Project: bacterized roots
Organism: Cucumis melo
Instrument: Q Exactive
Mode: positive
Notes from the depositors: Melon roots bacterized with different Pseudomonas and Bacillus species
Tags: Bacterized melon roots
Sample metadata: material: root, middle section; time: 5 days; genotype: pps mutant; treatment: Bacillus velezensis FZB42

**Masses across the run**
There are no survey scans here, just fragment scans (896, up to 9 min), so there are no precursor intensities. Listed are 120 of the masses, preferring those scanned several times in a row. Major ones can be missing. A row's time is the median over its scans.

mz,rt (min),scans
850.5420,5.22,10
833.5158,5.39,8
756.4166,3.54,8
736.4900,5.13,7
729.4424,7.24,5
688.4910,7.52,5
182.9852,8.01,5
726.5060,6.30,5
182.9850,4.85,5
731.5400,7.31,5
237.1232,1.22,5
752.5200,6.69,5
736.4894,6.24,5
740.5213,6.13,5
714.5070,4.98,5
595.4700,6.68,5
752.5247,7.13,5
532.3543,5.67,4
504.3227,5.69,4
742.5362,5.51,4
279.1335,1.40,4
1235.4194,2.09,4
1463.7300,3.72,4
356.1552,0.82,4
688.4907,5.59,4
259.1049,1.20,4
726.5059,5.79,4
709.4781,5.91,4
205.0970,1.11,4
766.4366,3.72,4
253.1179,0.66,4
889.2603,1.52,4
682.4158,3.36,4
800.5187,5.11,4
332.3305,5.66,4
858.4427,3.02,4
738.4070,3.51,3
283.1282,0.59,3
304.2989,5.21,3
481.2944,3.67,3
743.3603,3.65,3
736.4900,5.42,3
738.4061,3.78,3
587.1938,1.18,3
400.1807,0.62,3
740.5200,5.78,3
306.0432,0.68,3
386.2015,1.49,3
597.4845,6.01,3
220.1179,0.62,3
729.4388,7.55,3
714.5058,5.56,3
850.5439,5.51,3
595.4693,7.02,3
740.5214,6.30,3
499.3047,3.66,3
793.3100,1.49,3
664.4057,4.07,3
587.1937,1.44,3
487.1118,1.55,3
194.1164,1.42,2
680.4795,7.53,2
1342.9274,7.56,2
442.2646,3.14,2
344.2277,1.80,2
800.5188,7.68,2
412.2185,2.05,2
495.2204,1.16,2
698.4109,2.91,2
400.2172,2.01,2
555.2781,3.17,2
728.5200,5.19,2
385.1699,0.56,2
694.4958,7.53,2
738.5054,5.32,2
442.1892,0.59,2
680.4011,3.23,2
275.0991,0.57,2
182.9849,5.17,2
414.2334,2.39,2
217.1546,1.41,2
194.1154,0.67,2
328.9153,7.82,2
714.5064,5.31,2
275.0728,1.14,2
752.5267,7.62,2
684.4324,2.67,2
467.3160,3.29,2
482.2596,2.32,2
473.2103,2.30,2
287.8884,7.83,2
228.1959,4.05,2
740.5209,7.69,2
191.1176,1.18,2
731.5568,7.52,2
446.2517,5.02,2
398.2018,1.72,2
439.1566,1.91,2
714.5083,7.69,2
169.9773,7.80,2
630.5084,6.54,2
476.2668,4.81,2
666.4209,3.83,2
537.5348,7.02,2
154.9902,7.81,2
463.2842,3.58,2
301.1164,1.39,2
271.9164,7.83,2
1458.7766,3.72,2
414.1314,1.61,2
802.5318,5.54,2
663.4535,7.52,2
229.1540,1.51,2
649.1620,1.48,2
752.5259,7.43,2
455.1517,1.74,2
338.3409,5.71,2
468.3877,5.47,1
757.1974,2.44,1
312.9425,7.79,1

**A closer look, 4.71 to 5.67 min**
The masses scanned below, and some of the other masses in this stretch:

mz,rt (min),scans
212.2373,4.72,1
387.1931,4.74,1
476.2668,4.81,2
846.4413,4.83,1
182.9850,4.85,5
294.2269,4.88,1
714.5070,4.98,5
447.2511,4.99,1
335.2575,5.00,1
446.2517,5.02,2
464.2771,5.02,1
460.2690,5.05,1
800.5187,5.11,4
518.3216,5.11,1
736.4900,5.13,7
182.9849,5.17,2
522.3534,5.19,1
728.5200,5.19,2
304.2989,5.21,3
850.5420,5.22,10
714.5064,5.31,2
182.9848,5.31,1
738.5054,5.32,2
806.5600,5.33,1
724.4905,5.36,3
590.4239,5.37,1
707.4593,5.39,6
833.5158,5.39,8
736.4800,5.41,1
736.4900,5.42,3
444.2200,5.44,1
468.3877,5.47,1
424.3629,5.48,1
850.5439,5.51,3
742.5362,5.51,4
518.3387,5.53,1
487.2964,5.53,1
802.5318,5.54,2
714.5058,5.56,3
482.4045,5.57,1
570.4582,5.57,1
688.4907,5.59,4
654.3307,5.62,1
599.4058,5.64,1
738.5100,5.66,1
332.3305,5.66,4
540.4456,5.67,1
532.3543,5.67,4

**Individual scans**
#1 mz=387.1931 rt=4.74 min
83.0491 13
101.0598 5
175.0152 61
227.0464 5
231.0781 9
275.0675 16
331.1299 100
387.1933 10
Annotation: Tentative composition C21H27N2O5+.
Peak formulas, by exact mass:
83.0491: C5H7O+
101.0598: C5H9O2+
331.1299: C17H19N2O5+ loss of C4H8
387.1933: precursor

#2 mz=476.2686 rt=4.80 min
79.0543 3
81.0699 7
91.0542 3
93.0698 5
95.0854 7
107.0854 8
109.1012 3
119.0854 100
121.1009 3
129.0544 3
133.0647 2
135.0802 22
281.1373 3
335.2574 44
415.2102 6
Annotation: By mass alone: 119.0854 C9H11+, 107.0854 C8H11+, 95.0854 C7H11+, 81.0699 C6H9+. Formula candidates: C23H42NO7S+ 0.27.

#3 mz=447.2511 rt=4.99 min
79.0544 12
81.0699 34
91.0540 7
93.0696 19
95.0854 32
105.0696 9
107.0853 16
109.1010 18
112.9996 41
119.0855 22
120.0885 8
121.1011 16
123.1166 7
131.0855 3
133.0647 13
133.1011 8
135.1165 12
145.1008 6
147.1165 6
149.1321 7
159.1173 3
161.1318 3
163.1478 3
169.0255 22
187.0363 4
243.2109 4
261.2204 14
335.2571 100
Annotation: Tentative composition C22H40O7P+.
Candidates for C22H39O7P [M+H]+, with the chance of each:
CCC=CCC=CCC=CCCCCCCCC(=O)OCC(O)COP(=O)(O)OC (in silico) (0.17)
none of these (0.83)
Peak formulas, by exact mass:
79.0544: C6H7+
81.0699: C6H9+
91.0540: C7H7+
93.0696: C7H9+
95.0854: C7H11+
105.0696: C8H9+
107.0853: C8H11+
109.1010: C8H13+
112.9996: CH6O4P+
119.0855: C9H11+
121.1011: C9H13+
123.1166: C9H15+
133.0647: C9H9O+
133.1011: C10H13+
135.1165: C10H15+
145.1008: C11H13+
147.1165: C11H15+
149.1321: C11H17+
169.0255: C4H10O5P+
261.2204: C18H29O+
335.2571: C21H35O3+

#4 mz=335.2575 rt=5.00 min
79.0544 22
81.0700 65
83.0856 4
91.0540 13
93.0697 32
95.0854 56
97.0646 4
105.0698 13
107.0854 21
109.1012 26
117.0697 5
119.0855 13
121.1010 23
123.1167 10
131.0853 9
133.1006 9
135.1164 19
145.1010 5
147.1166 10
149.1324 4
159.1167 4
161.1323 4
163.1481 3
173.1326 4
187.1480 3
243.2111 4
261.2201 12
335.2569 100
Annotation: A weak lead: MG 18:3, C21H36O4, [M+H-H2O]+.
Peak formulas, by exact mass:
79.0544: C6H7+
81.0700: C6H9+
83.0856: C6H11+
91.0540: C7H7+
93.0697: C7H9+
95.0854: C7H11+
97.0646: C6H9O+
105.0698: C8H9+
107.0854: C8H11+
109.1012: C8H13+
117.0697: C9H9+
119.0855: C9H11+
121.1010: C9H13+
123.1167: C9H15+
131.0853: C10H11+
133.1006: C10H13+
135.1164: C10H15+
145.1010: C11H13+
147.1166: C11H15+
149.1324: C11H17+
159.1167: C12H15+
161.1323: C12H17+
163.1481: C12H19+
173.1326: C13H17+
187.1480: C14H19+
243.2111: C18H27+ loss of C3H8O3
261.2201: C18H29O+ loss of C3H6O2
335.2569: precursor

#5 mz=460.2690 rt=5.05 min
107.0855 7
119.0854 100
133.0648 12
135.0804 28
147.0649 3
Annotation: C26H38NO6+; most likely C26H34O6 as [M+NH4]+. No structure assigned. A better scan would help confirm this.
Peak formulas, by exact mass:
107.0855: C8H11+
119.0854: C9H11+
133.0648: C9H9O+
135.0804: C9H11O+

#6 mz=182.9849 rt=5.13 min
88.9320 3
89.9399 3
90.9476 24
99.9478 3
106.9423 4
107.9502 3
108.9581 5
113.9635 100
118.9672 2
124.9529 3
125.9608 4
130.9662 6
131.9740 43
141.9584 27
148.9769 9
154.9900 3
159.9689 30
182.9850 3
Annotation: Likely iron adduct ion: FeC5H7N2O2+.

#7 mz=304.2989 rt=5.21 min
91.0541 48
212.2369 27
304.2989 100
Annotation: Benzododecinium, CCCCCCCCCCCC[N+](C)(C)Cc1ccccc1 or a close isomer (C21H38N, [M]+). Class: Benzene and substituted derivatives.
Peak formulas, by exact mass:
91.0541: C7H7+
212.2369: C14H30N+ loss of C7H8
304.2989: precursor

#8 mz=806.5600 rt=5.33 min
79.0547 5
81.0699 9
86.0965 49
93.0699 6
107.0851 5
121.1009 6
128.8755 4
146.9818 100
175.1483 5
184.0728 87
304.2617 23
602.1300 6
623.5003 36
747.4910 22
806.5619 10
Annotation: Tentative composition C46H79NO8P+. What was isolated is the M+2 isotope of that ion.

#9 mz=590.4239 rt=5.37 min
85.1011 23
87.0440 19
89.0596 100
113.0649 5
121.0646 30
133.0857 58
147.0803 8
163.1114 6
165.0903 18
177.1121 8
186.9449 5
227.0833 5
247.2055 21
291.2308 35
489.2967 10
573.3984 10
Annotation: Tentatively CCCCCCCCCc1ccc(OCCOCCOCCOCCOCCOCCOCCOCCO)cc1 or a related isomer (C31H56O9, [M+NH4]+). Class: Phenol ethers.
Candidates for C31H56O9 [M+NH4]+, with the chance of each:
CCCCCCCCCc1ccc(OCCOCCOCCOCCOCCOCCOCCOCCO)cc1 (0.30)
CCCCCCC(C)(C)c1ccc(OCCOCCOCCOCCOCCOCCOCCOCCO)cc1 (0.20)
none of these (0.50)
Peak formulas, by exact mass:
85.1011: C6H13+
87.0440: C4H7O2+
121.0646: C8H9O+
147.0803: C10H11O+
163.1114: C11H15O+
165.0903: C10H13O2+
247.2055: C17H27O+
291.2308: C19H31O2+
573.3984: C31H57O9+ loss of NH3

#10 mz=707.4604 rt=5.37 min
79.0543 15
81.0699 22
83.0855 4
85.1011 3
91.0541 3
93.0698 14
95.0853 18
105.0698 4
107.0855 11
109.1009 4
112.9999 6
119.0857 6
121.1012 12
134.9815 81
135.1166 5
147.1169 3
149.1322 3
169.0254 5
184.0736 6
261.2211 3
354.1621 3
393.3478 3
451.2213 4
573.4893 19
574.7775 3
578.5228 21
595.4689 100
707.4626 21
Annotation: C38H69NaO8P+; most likely C38H69O8P as [M+Na]+. No structure assigned. Class: Glycerophospholipids.
Peak formulas, by exact mass:
79.0543: C6H7+
81.0699: C6H9+
93.0698: C7H9+
95.0853: C7H11+
107.0855: C8H11+
109.1009: C8H13+
119.0857: C9H11+
121.1012: C9H13+
134.9815: CH5NaO4P+
135.1166: C10H15+
573.4893: C37H65O4+
707.4626: precursor

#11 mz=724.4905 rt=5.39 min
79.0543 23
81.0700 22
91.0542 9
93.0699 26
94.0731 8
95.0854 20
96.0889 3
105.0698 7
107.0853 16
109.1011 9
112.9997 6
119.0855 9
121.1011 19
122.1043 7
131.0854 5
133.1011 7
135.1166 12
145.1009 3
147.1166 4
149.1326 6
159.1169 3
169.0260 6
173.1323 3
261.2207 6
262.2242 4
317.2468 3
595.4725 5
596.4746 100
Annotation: Tentative composition C38H72NNaO8P+. Another ion of the same compound would help confirm this.
Peak formulas, by exact mass:
79.0543: C6H7+
81.0700: C6H9+
91.0542: C7H7+
93.0699: C7H9+
95.0854: C7H11+
105.0698: C8H9+
107.0853: C8H11+
109.1011: C8H13+
119.0855: C9H11+
121.1011: C9H13+
131.0854: C10H11+
133.1011: C10H13+
135.1166: C10H15+
147.1166: C11H15+
149.1326: C11H17+
261.2207: C18H29O+
596.4746: C33H68NNaO4P+

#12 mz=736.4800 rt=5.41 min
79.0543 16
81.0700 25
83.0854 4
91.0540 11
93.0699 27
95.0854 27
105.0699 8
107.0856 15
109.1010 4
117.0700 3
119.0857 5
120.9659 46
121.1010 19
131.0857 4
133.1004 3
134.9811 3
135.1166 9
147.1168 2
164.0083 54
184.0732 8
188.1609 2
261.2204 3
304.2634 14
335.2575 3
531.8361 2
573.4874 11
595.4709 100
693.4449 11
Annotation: By mass alone: 135.1166 C10H15+, 121.1010 C9H13+, 107.0856 C8H11+, 105.0699 C8H9+, 95.0854 C7H11+, 93.0699 C7H9+, 91.0540 C7H7+, 81.0700 C6H9+, 79.0543 C6H7+.

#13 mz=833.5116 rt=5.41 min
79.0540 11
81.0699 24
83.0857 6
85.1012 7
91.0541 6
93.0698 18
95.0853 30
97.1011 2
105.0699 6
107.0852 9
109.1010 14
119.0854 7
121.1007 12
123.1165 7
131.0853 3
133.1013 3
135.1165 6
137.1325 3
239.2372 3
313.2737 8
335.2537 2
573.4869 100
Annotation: A weak lead: PI 34:3, C43H77O13P, [M+H]+.
Peak formulas, by exact mass:
79.0540: C6H7+
81.0699: C6H9+
83.0857: C6H11+
85.1012: C6H13+
91.0541: C7H7+
93.0698: C7H9+
95.0853: C7H11+
105.0699: C8H9+
107.0852: C8H11+
109.1010: C8H13+
119.0854: C9H11+
121.1007: C9H13+
123.1165: C9H15+
135.1165: C10H15+
313.2737: C19H37O3+
573.4869: C37H65O4+

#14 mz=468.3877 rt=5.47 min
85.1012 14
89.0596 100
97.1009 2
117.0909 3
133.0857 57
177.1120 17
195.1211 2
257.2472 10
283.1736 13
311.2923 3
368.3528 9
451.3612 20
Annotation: Tentatively Hexaethylene glycol monododecyl ether, CCCCCCCCCCCCOCCOCCOCCOCCOCCOCCO or a related isomer (C24H50O7, [M+NH4]+). Class: Organooxygen compounds.
Peak formulas, by exact mass:
85.1012: C6H13+
257.2472: C16H33O2+
283.1736: C12H27O7+
368.3528: C23H46NO2+
451.3612: C24H51O7+ loss of NH3

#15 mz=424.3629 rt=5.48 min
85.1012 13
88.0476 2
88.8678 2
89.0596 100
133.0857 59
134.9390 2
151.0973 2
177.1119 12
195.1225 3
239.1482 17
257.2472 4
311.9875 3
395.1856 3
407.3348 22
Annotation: [M+NH4]+ of C22H46O6; probably Laureth-5, CCCCCCCCCCCCOCCOCCOCCOCCOCCO or a near isomer. Class: Organooxygen compounds.
Peak formulas, by exact mass:
85.1012: C6H13+
239.1482: C10H23O6+
407.3348: C22H47O6+ loss of NH3

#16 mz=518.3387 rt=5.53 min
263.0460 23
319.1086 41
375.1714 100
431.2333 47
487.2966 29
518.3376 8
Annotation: Precursor loses CH5N to 487.2966. Formula candidates: C30H49NO4P+ 0.55. The first would be C30H48NO4P as [M+H]+. Under C30H49NO4P+: fragment formulas: 487.2966 C29H44O4P+, 431.2333 C25H36O4P+, 375.1714 C21H28O4P+, 319.1086 C17H20O4P+, 263.0460 C13H12O4P+.

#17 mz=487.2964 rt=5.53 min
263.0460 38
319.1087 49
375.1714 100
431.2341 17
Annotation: Tentatively CC(C)(C)c1cc2c(c(C(C)(C)C)c1)OP(=O)(O)Oc1c(cc(C(C)(C)C)cc1C(C)(C)C)C2 (C29H43O4P, [M+H]+).
Candidates for C29H43O4P [M+H]+, with the chance of each:
CC(C)(C)c1cc2c(c(C(C)(C)C)c1)OP(=O)(O)Oc1c(cc(C(C)(C)C)cc1C(C)(C)C)C2 (0.54)
CC(C)(C)c1ccc2c(C(C)(C)C)c1Cc1c(C(C)(C)C)ccc(c1C(C)(C)C)OP(=O)(O)O2 (0.04)
COP1(=O)Oc2c(cc(C(C)(C)C)cc2C(C)(C)C)-c2cc(C(C)(C)C)cc(C(C)(C)C)c2O1 (0.04)
CC(C)(C)c1cc2c(c(C(C)(C)C)c1)Cc1c(cc(C(C)(C)C)cc1C(C)(C)C)OP(=O)(O)O2 (0.04)
none of these (0.34)
Peak formulas, by exact mass:
263.0460: C13H12O4P+
319.1087: C17H20O4P+
375.1714: C21H28O4P+
431.2341: C25H36O4P+ loss of C4H8

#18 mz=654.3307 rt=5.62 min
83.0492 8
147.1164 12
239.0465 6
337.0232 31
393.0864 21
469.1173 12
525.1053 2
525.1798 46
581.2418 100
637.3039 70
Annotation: Tentatively CC(C)(C)c1ccc(OP2(=O)OCC3(CO2)COP(=O)(Oc2ccc(C(C)(C)C)cc2C(C)(C)C)OC3)c(C(C)(C)C)c1 (C33H50O8P2, [M+NH4]+).
Candidates for C33H50O8P2 [M+NH4]+, with the chance of each:
CC(C)(C)c1ccc(OP2(=O)OCC3(CO2)COP(=O)(Oc2ccc(C(C)(C)C)cc2C(C)(C)C)OC3)c(C(C)(C)C)c1 (0.66)
none of these (0.34)
Peak formulas, by exact mass:
83.0492: C5H7O+
147.1164: C11H15+
239.0465: C11H12O4P+
337.0232: C11H15O8P2+
393.0864: C15H23O8P2+
469.1173: C21H27O8P2+
525.1798: C25H35O8P2+
581.2418: C29H43O8P2+ loss of C4H11N
637.3039: C33H51O8P2+ loss of NH3

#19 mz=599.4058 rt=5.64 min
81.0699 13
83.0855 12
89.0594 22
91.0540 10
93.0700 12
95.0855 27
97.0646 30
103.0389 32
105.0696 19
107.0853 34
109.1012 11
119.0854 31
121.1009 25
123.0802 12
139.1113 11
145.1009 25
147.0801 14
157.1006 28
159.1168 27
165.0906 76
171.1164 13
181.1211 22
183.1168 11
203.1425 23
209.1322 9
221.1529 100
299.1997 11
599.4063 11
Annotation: Tentative composition C40H55O4+.
Peak formulas, by exact mass:
81.0699: C6H9+
83.0855: C6H11+
91.0540: C7H7+
93.0700: C7H9+
95.0855: C7H11+
97.0646: C6H9O+
103.0389: C4H7O3+
105.0696: C8H9+
107.0853: C8H11+
109.1012: C8H13+
119.0854: C9H11+
121.1009: C9H13+
123.0802: C8H11O+
139.1113: C9H15O+
145.1009: C11H13+
147.0801: C10H11O+
157.1006: C12H13+
159.1168: C12H15+
165.0906: C10H13O2+
171.1164: C13H15+
181.1211: C11H17O2+
183.1168: C14H15+
203.1425: C14H19O+
209.1322: C16H17+
221.1529: C14H21O2+
299.1997: C20H27O2+
599.4063: precursor

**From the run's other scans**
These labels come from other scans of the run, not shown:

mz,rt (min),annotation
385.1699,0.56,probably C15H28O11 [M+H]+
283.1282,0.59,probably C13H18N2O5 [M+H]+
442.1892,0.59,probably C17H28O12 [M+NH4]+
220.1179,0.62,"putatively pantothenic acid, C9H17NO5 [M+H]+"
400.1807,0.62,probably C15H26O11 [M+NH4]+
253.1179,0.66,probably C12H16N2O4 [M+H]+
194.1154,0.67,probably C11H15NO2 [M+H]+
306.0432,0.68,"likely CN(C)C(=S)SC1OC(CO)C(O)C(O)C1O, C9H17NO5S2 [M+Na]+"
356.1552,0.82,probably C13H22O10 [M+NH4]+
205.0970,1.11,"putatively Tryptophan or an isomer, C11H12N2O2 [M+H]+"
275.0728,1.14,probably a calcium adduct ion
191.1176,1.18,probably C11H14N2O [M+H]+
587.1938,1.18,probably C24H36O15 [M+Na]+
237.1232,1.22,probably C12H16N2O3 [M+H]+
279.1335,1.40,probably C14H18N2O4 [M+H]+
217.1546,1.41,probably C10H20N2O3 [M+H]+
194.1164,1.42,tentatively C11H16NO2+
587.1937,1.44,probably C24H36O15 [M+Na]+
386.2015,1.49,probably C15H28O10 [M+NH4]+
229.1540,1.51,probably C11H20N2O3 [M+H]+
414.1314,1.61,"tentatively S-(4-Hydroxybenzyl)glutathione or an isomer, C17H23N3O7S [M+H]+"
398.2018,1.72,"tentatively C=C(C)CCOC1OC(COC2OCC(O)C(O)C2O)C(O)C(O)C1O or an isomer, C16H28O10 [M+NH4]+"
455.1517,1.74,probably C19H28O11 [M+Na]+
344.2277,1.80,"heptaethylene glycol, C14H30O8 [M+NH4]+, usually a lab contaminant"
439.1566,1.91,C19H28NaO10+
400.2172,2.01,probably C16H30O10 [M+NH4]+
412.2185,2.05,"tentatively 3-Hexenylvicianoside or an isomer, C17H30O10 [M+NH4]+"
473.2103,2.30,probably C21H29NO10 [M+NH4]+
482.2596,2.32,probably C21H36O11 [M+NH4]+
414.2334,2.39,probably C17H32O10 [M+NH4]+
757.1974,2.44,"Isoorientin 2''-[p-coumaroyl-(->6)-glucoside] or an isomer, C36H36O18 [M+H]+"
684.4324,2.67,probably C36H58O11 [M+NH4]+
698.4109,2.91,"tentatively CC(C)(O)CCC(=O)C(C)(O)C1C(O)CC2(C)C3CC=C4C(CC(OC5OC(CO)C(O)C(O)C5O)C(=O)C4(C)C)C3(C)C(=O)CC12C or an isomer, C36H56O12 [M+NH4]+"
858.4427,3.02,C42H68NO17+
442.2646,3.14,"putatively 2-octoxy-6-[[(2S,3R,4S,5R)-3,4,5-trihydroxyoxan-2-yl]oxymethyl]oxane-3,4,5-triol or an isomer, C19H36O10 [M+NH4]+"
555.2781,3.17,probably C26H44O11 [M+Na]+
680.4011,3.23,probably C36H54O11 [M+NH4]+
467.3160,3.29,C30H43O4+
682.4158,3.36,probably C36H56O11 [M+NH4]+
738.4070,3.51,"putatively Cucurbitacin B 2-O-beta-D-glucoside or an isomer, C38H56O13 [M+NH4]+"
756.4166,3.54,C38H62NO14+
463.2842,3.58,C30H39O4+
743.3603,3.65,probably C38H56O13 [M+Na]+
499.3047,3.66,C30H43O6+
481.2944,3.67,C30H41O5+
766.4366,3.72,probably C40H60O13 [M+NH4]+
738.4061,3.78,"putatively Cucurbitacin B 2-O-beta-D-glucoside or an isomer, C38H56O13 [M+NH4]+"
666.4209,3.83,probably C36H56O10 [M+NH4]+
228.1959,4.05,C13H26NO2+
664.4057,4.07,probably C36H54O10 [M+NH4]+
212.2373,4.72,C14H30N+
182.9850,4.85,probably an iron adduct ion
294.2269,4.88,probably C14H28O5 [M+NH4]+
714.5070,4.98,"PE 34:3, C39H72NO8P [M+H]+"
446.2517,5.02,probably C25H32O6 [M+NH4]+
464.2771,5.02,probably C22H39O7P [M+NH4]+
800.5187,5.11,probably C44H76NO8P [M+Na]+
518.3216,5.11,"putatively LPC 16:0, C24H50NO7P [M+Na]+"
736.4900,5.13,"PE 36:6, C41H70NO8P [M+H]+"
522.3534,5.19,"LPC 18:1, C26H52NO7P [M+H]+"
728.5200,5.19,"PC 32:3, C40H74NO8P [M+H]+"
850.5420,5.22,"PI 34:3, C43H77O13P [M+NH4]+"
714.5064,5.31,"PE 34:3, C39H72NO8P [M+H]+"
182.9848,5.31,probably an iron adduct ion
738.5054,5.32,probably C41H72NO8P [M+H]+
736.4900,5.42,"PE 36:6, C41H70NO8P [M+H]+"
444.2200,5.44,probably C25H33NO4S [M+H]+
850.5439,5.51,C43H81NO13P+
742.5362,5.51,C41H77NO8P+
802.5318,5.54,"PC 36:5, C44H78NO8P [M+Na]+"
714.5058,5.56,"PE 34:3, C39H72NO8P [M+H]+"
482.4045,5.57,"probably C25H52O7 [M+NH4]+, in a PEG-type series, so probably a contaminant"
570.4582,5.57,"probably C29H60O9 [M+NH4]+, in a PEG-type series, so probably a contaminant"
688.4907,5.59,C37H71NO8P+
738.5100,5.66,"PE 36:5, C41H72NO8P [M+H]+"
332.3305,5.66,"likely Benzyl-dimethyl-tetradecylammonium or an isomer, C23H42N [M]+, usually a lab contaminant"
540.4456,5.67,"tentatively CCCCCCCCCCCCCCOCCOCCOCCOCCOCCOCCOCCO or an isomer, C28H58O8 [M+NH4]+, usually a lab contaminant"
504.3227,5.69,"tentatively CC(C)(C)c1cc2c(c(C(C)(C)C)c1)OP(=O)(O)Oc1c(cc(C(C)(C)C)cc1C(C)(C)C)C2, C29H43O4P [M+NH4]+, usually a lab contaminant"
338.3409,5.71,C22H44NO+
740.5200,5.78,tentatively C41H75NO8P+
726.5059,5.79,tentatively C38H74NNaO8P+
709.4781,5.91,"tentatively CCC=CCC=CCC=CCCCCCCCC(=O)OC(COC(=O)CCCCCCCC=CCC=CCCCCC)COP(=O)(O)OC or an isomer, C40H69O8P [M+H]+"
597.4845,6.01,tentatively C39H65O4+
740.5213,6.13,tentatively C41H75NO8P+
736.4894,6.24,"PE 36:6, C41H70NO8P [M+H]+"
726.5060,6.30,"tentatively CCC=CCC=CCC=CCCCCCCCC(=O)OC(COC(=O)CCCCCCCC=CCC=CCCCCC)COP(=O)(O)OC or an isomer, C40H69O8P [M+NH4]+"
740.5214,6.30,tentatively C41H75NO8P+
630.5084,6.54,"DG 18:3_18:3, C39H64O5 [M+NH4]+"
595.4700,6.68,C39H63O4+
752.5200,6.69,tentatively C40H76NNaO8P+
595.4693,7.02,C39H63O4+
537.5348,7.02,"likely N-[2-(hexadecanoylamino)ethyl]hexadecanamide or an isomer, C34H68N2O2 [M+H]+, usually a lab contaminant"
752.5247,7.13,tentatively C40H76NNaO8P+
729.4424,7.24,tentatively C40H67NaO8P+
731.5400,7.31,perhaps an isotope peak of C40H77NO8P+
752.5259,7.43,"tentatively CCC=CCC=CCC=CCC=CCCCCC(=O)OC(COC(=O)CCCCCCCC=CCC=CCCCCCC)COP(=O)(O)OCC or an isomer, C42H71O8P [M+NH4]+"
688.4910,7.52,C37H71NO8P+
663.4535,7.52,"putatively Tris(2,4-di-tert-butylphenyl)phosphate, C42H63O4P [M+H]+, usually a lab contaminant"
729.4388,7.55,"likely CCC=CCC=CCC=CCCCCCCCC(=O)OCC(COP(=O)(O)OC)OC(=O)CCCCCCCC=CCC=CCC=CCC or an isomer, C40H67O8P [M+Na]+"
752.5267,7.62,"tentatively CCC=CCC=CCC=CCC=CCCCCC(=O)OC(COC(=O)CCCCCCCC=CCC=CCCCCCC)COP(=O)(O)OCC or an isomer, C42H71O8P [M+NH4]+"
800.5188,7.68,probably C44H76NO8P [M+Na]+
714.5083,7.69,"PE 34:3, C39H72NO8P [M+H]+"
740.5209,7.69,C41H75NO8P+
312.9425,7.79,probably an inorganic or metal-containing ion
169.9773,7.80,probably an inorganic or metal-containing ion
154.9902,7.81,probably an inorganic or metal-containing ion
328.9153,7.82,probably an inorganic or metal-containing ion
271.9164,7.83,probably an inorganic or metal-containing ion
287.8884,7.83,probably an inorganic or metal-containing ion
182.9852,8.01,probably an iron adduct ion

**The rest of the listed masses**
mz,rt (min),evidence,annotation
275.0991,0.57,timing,probably [M+Na]+ of the molecule that gives 253.1179 (C12H16N2O4)
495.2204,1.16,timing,probably [2M+Na]+ of the molecule that gives 237.1232 (C12H16N2O3)
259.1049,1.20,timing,probably [M+Na]+ of the molecule that gives 237.1232 (C12H16N2O3)
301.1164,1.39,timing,probably [M+Na]+ of the molecule that gives 279.1335 (C14H18N2O4)
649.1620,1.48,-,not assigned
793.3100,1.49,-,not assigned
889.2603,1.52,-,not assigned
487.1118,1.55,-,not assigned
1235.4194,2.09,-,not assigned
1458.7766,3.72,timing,probably [2M+NH4]+ of the molecule that gives 738.4061 (putatively Cucurbitacin B 2-O-beta-D-glucoside or an isomer)
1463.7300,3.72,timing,probably [2M+Na]+ of the molecule that gives 738.4061 (putatively Cucurbitacin B 2-O-beta-D-glucoside or an isomer)
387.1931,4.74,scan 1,tentatively C21H27N2O5+
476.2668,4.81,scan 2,not assigned
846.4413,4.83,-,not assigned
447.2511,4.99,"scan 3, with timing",probably [M+H]+ of the molecule that gives 464.2771 (C22H39O7P)
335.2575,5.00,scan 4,"tentatively MG 18:3, C21H36O4 [M+H-H2O]+"
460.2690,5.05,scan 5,probably C26H34O6 [M+NH4]+
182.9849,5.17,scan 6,probably an iron adduct ion
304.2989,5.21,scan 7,"Benzododecinium or an isomer, C21H38N [M]+, usually a lab contaminant"
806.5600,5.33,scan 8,perhaps an isotope peak of C46H79NO8P+
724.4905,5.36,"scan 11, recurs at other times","tentatively C38H72NNaO8P+ (perhaps background, or a peak's tail)"
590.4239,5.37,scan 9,"tentatively CCCCCCCCCc1ccc(OCCOCCOCCOCCOCCOCCOCCOCCO)cc1 or an isomer, C31H56O9 [M+NH4]+, usually a lab contaminant"
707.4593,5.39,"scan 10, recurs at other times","probably C38H69O8P [M+Na]+ (perhaps background, or a peak's tail)"
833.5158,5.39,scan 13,"tentatively PI 34:3, C43H77O13P [M+H]+"
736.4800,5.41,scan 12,not assigned
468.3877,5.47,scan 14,"tentatively Hexaethylene glycol monododecyl ether or an isomer, C24H50O7 [M+NH4]+, usually a lab contaminant"
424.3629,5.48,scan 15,"likely Laureth-5 or an isomer, C22H46O6 [M+NH4]+, usually a lab contaminant"
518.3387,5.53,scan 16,not assigned
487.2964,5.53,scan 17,"tentatively CC(C)(C)c1cc2c(c(C(C)(C)C)c1)OP(=O)(O)Oc1c(cc(C(C)(C)C)cc1C(C)(C)C)C2, C29H43O4P [M+H]+, usually a lab contaminant"
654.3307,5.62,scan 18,"tentatively CC(C)(C)c1ccc(OP2(=O)OCC3(CO2)COP(=O)(Oc2ccc(C(C)(C)C)cc2C(C)(C)C)OC3)c(C(C)(C)C)c1, C33H50O8P2 [M+NH4]+, usually a lab contaminant"
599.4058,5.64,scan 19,tentatively C40H55O4+
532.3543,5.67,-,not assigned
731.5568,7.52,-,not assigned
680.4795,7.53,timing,"probably [M+NH4]+ of the molecule that gives 663.4535 (putatively Tris(2,4-di-tert-butylphenyl)phosphate), usually a lab contaminant"
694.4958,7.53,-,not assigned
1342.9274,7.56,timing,"probably [2M+NH4]+ of the molecule that gives 663.4535 (putatively Tris(2,4-di-tert-butylphenyl)phosphate), usually a lab contaminant"

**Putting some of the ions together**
- At 0.66 min, 2 masses probably come from one molecule, C12H16N2O4: 253.1179 [M+H]+ and 275.0991 [M+Na]+.
- At 1.22 min, 3 masses probably come from one molecule, C12H16N2O3: 237.1232 [M+H]+, 259.1049 [M+Na]+ and 495.2204 [2M+Na]+.
- At 1.40 min, 2 masses probably come from one molecule, C14H18N2O4: 279.1335 [M+H]+ and 301.1164 [M+Na]+.
- At 3.78 min, 3 masses probably come from one molecule, putatively Cucurbitacin B 2-O-beta-D-glucoside or an isomer (C38H56O13): 738.4061 [M+NH4]+, 1463.7300 [2M+Na]+ and 1458.7766 [2M+NH4]+.
- At 5.02 min, 2 masses probably come from one molecule, C22H39O7P: 464.2771 [M+NH4]+ and 447.2511 [M+H]+.
- At 7.52 min, 3 masses probably come from one molecule, putatively Tris(2,4-di-tert-butylphenyl)phosphate (C42H63O4P), usually a lab contaminant: 663.4535 [M+H]+, 680.4795 [M+NH4]+ and 1342.9274 [2M+NH4]+.